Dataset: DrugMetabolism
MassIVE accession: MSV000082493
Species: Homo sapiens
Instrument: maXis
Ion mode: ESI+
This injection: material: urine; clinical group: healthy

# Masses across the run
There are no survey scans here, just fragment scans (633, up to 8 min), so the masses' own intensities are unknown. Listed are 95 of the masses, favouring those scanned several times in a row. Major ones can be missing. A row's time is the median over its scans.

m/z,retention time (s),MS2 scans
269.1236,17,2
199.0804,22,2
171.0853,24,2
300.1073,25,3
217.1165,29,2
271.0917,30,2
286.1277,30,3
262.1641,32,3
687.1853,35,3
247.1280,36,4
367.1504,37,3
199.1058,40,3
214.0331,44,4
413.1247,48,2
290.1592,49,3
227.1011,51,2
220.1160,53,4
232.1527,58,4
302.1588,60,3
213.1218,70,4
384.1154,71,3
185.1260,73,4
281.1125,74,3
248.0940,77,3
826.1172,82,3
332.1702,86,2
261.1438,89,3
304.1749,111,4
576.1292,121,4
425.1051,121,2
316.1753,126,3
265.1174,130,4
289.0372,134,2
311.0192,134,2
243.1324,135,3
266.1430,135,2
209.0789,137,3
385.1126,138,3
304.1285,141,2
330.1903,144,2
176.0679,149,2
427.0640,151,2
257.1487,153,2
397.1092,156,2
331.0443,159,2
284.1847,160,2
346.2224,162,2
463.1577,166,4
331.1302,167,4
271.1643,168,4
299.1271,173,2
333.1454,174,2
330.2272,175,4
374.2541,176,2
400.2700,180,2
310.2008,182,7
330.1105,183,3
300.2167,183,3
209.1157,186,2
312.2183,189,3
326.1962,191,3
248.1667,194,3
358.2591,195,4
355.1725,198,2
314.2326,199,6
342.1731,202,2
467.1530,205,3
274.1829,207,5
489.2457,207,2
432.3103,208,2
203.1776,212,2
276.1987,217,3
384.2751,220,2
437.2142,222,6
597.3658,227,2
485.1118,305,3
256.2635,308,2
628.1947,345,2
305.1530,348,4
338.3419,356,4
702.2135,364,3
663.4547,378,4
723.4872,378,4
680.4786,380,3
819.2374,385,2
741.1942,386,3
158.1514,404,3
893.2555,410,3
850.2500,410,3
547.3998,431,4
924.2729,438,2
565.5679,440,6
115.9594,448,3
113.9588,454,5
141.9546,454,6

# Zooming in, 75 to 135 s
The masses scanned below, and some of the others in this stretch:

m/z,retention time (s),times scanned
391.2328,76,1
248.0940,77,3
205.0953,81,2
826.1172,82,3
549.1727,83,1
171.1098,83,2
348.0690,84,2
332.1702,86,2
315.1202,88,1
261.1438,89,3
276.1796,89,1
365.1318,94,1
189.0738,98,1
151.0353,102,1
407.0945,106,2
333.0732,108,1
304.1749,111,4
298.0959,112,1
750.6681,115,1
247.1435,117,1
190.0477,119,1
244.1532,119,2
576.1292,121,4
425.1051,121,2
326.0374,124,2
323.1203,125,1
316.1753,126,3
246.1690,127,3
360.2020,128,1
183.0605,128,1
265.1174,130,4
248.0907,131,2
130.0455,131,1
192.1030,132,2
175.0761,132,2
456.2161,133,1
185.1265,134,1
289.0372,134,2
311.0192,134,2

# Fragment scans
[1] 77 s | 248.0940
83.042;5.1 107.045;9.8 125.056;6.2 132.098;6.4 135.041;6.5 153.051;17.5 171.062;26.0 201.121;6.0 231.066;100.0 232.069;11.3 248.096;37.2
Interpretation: Best ion formula, uncertain: C10H18NO4S+. A better scan would help confirm this.
Peak assignments:
  231.066 = C10H15O4S+
  248.096 = C10H18NO4S+ (precursor)

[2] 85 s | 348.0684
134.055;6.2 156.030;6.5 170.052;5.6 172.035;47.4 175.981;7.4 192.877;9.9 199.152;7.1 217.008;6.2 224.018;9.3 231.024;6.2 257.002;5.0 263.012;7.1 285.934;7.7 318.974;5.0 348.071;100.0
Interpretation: Best ion formula, uncertain: C14H15NNaO8+. This ion alone may not settle the call.
Peak assignments:
  172.035 = C8H7NNaO2+
  217.008 = C9H6NaO5+
  224.018 = C9H6NO6+
  231.024 = C10H8NaO5+
  348.071 = C14H15NNaO8+ (precursor)

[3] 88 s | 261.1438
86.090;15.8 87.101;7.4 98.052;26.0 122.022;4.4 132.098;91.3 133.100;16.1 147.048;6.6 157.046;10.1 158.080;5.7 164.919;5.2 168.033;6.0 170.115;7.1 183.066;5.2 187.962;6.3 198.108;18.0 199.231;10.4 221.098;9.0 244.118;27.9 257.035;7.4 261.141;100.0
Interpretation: Best ion formula, uncertain: C11H21N2O5+.

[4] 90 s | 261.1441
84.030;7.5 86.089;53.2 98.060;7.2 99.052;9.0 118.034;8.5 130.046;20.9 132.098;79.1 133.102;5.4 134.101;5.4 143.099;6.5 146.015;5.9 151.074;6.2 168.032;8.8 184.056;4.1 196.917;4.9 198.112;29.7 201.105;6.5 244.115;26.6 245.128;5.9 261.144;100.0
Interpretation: Ion C11H21N2O5+, likely [M+H]+ of C11H20N2O5; structure open.

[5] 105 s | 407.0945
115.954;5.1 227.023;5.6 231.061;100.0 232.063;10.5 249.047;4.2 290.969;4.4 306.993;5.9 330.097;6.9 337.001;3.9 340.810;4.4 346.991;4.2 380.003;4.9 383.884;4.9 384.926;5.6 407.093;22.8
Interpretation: Ion C17H20NaO10+, likely [M+Na]+ of C17H20O10; structure open. This ion alone may not settle the call.
Peak assignments:
  231.061 = C11H12NaO4+
  407.093 = C17H20NaO10+ (precursor)

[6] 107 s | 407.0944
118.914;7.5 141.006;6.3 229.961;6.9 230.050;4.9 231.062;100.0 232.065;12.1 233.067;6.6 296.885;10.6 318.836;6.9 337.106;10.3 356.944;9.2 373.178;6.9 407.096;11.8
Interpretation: Ion C17H20NaO10+, likely [M+Na]+ of C17H20O10; structure open. This ion alone may not settle the call.
Peak assignments:
  231.062 = C11H12NaO4+
  407.096 = C17H20NaO10+ (precursor)

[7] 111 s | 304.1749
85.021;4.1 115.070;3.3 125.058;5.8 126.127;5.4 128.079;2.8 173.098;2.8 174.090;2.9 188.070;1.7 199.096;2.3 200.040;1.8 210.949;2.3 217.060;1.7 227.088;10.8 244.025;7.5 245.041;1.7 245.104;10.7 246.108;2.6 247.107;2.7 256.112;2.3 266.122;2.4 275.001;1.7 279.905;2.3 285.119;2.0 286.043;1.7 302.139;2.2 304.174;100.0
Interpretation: Best ion formula, uncertain: C14H26NO6+. A better scan would help confirm this.

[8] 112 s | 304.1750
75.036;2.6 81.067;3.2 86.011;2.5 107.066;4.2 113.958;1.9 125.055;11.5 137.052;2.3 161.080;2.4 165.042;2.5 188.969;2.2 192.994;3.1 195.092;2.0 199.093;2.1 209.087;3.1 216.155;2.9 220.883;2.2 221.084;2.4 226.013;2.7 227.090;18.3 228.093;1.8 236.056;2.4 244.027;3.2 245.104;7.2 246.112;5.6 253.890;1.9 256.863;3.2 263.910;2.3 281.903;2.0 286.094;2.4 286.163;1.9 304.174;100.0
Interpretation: Best ion formula, uncertain: C14H26NO6+. A better scan would help confirm this.

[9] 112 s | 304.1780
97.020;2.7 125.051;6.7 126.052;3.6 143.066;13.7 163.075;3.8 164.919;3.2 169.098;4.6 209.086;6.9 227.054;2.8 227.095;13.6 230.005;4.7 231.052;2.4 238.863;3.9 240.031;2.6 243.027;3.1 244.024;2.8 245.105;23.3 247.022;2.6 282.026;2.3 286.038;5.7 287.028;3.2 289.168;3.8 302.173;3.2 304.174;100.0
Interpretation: Best ion formula, uncertain: C14H26NO6+. A better scan would help confirm this.

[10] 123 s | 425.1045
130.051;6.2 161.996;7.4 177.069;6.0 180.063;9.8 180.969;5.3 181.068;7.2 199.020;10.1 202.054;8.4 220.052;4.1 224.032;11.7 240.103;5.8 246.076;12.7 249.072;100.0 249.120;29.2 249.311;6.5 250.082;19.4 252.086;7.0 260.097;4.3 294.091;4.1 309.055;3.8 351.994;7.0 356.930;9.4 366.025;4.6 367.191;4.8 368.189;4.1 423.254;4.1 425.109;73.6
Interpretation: Neutral losses: C6H8O6 to 249.072. Tentative formulas, best first: C15H25N2O8S2+ 0.09.

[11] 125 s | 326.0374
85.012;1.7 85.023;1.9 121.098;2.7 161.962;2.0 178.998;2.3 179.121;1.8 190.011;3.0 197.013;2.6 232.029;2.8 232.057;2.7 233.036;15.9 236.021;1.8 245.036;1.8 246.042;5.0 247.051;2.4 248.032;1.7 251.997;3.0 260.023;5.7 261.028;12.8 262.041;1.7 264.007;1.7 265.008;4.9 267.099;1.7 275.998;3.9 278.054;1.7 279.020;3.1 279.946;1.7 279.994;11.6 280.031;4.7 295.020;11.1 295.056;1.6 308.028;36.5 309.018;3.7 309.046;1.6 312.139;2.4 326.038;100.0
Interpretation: [M+H]+ of C11H11N5O3S2, probably Urothion, CSc1c(C(O)CO)sc2nc3nc(N)[nH]c(=O)c3nc12.
Possible structures for C11H11N5O3S2 [M+H]+ (probability):
  Urothion, CSc1c(C(O)CO)sc2nc3nc(N)[nH]c(=O)c3nc12: 0.73
  not listed: 0.27
Peak assignments:
  197.013 = C6H5N4O2S+
  236.021 = C8H6N5O2S+
  246.042 = C10H8N5OS+
  275.998 = C10H6N5OS2+
  279.994 = C9H6N5O2S2+
  280.031 = C10H10N5OS2+
  308.028 = C11H10N5O2S2+
  326.038 = C11H12N5O3S2+ (precursor)

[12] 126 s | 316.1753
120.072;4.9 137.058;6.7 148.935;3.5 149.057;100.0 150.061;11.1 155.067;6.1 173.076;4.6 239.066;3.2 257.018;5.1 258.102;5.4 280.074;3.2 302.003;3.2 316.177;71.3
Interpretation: Best ion formula, uncertain: C15H26NO6+. Some main peaks are unassigned, so the spectrum may be mixed.

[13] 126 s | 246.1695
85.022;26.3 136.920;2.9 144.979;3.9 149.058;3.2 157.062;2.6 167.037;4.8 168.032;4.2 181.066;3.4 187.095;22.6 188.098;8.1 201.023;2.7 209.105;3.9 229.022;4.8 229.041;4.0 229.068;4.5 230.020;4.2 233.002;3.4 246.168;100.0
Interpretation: Best ion formula, uncertain: C12H24NO4+. A better scan would help confirm this.

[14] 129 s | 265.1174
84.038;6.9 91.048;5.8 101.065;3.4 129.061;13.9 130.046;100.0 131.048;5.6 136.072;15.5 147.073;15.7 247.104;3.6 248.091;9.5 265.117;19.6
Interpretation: [M+H]+ of C13H16N2O4: Phenylacetylglutamine, NC(=O)CCC(NC(=O)Cc1ccccc1)C(=O)O. Some main peaks are unassigned, so the spectrum may be mixed.

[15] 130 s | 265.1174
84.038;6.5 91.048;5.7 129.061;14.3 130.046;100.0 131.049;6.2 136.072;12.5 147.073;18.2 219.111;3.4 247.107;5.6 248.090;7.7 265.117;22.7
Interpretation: [M+H]+ of C13H16N2O4: Phenylacetylglutamine, NC(=O)CCC(NC(=O)Cc1ccccc1)C(=O)O. Some main peaks are unassigned, so the spectrum may be mixed.

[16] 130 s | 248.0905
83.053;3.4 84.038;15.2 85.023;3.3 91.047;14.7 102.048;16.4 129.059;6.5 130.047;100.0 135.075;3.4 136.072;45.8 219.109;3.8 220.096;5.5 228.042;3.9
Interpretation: Comes out with scan 14, and the two masses fit one molecule, C13H16N2O4, as [M+H]+ there and [M+H-NH3]+ here. Without that clue: Best ion formula, uncertain: C11H15NNaO4+. This ion alone may not settle the call.
Peak assignments:
  130.047 = C3H9NNaO3+
  136.072 = C6H11NNaO+
  220.096 = C10H15NNaO3+

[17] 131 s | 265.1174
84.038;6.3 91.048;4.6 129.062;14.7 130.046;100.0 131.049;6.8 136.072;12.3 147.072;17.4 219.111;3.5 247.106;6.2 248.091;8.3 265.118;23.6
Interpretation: [M+H]+ of C13H16N2O4: Phenylacetylglutamine, NC(=O)CCC(NC(=O)Cc1ccccc1)C(=O)O. Some main peaks are unassigned, so the spectrum may be mixed.

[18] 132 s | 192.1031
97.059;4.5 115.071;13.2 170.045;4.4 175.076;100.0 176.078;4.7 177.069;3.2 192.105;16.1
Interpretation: Best ion formula, uncertain: C8H18NO2S+.
Peak assignments:
  175.076 = C8H15O2S+
  192.105 = C8H18NO2S+ (precursor)

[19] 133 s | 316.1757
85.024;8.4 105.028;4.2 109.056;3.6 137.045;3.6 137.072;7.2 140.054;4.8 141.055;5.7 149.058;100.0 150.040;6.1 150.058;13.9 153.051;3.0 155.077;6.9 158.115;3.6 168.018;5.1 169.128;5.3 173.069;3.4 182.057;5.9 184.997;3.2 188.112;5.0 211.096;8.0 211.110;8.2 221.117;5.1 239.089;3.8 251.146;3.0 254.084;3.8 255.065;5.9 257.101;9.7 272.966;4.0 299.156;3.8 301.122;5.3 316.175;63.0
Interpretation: Tentatively 2-[2-[2-(2-hydroxyethoxy)ethoxy]ethoxy]ethyl benzoate, O=C(OCCOCCOCCOCCO)c1ccccc1 (C15H22O6, [M+NH4]+). A better scan would help confirm this.
Possible structures for C15H22O6 [M+NH4]+ (probability):
  2-[2-[2-(2-hydroxyethoxy)ethoxy]ethoxy]ethyl benzoate, O=C(OCCOCCOCCOCCO)c1ccccc1: 0.69
  not listed: 0.31
Peak assignments:
  141.055 = C7H9O3+
  149.058 = C9H9O2+
  150.040 = C4H8NO5+
  211.096 = C11H15O4+
  221.117 = C13H17O3+
  257.101 = C12H17O6+
  316.175 = C15H26NO6+ (precursor)

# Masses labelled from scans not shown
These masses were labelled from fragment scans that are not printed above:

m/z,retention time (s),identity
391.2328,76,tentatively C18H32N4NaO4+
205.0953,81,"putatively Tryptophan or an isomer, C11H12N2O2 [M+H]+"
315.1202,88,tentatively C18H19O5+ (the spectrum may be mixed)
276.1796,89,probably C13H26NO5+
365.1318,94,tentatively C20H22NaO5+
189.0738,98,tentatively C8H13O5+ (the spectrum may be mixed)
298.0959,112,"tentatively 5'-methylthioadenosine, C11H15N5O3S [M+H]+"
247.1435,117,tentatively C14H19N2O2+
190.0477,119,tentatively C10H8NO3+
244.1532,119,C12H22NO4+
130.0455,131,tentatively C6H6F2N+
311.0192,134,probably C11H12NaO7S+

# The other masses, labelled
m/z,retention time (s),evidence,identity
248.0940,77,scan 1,tentatively C10H18NO4S+
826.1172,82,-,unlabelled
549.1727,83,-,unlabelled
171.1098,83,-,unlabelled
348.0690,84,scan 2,tentatively C14H15NNaO8+
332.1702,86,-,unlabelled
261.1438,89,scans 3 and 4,probably C11H20N2O5 [M+H]+
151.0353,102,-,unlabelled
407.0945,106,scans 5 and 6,probably C17H20O10 [M+Na]+
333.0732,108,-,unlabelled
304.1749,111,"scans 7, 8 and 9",tentatively C14H26NO6+
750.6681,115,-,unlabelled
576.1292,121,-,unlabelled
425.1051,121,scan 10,unlabelled
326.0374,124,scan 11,"likely Urothion, C11H11N5O3S2 [M+H]+"
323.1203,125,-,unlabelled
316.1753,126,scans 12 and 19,"tentatively 2-[2-[2-(2-hydroxyethoxy)ethoxy]ethoxy]ethyl benzoate, C15H22O6 [M+NH4]+, usually a lab contaminant"
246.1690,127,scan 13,tentatively C12H24NO4+
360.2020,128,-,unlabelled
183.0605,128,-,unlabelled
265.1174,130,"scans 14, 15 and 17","likely Phenylacetylglutamine, C13H16N2O4 [M+H]+ (the spectrum may be mixed)"
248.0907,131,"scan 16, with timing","tentatively C11H15NNaO4+, though it may just be [M+H-NH3]+ of the molecule that gives 265.1174 (likely Phenylacetylglutamine)"
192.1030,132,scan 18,tentatively C8H18NO2S+
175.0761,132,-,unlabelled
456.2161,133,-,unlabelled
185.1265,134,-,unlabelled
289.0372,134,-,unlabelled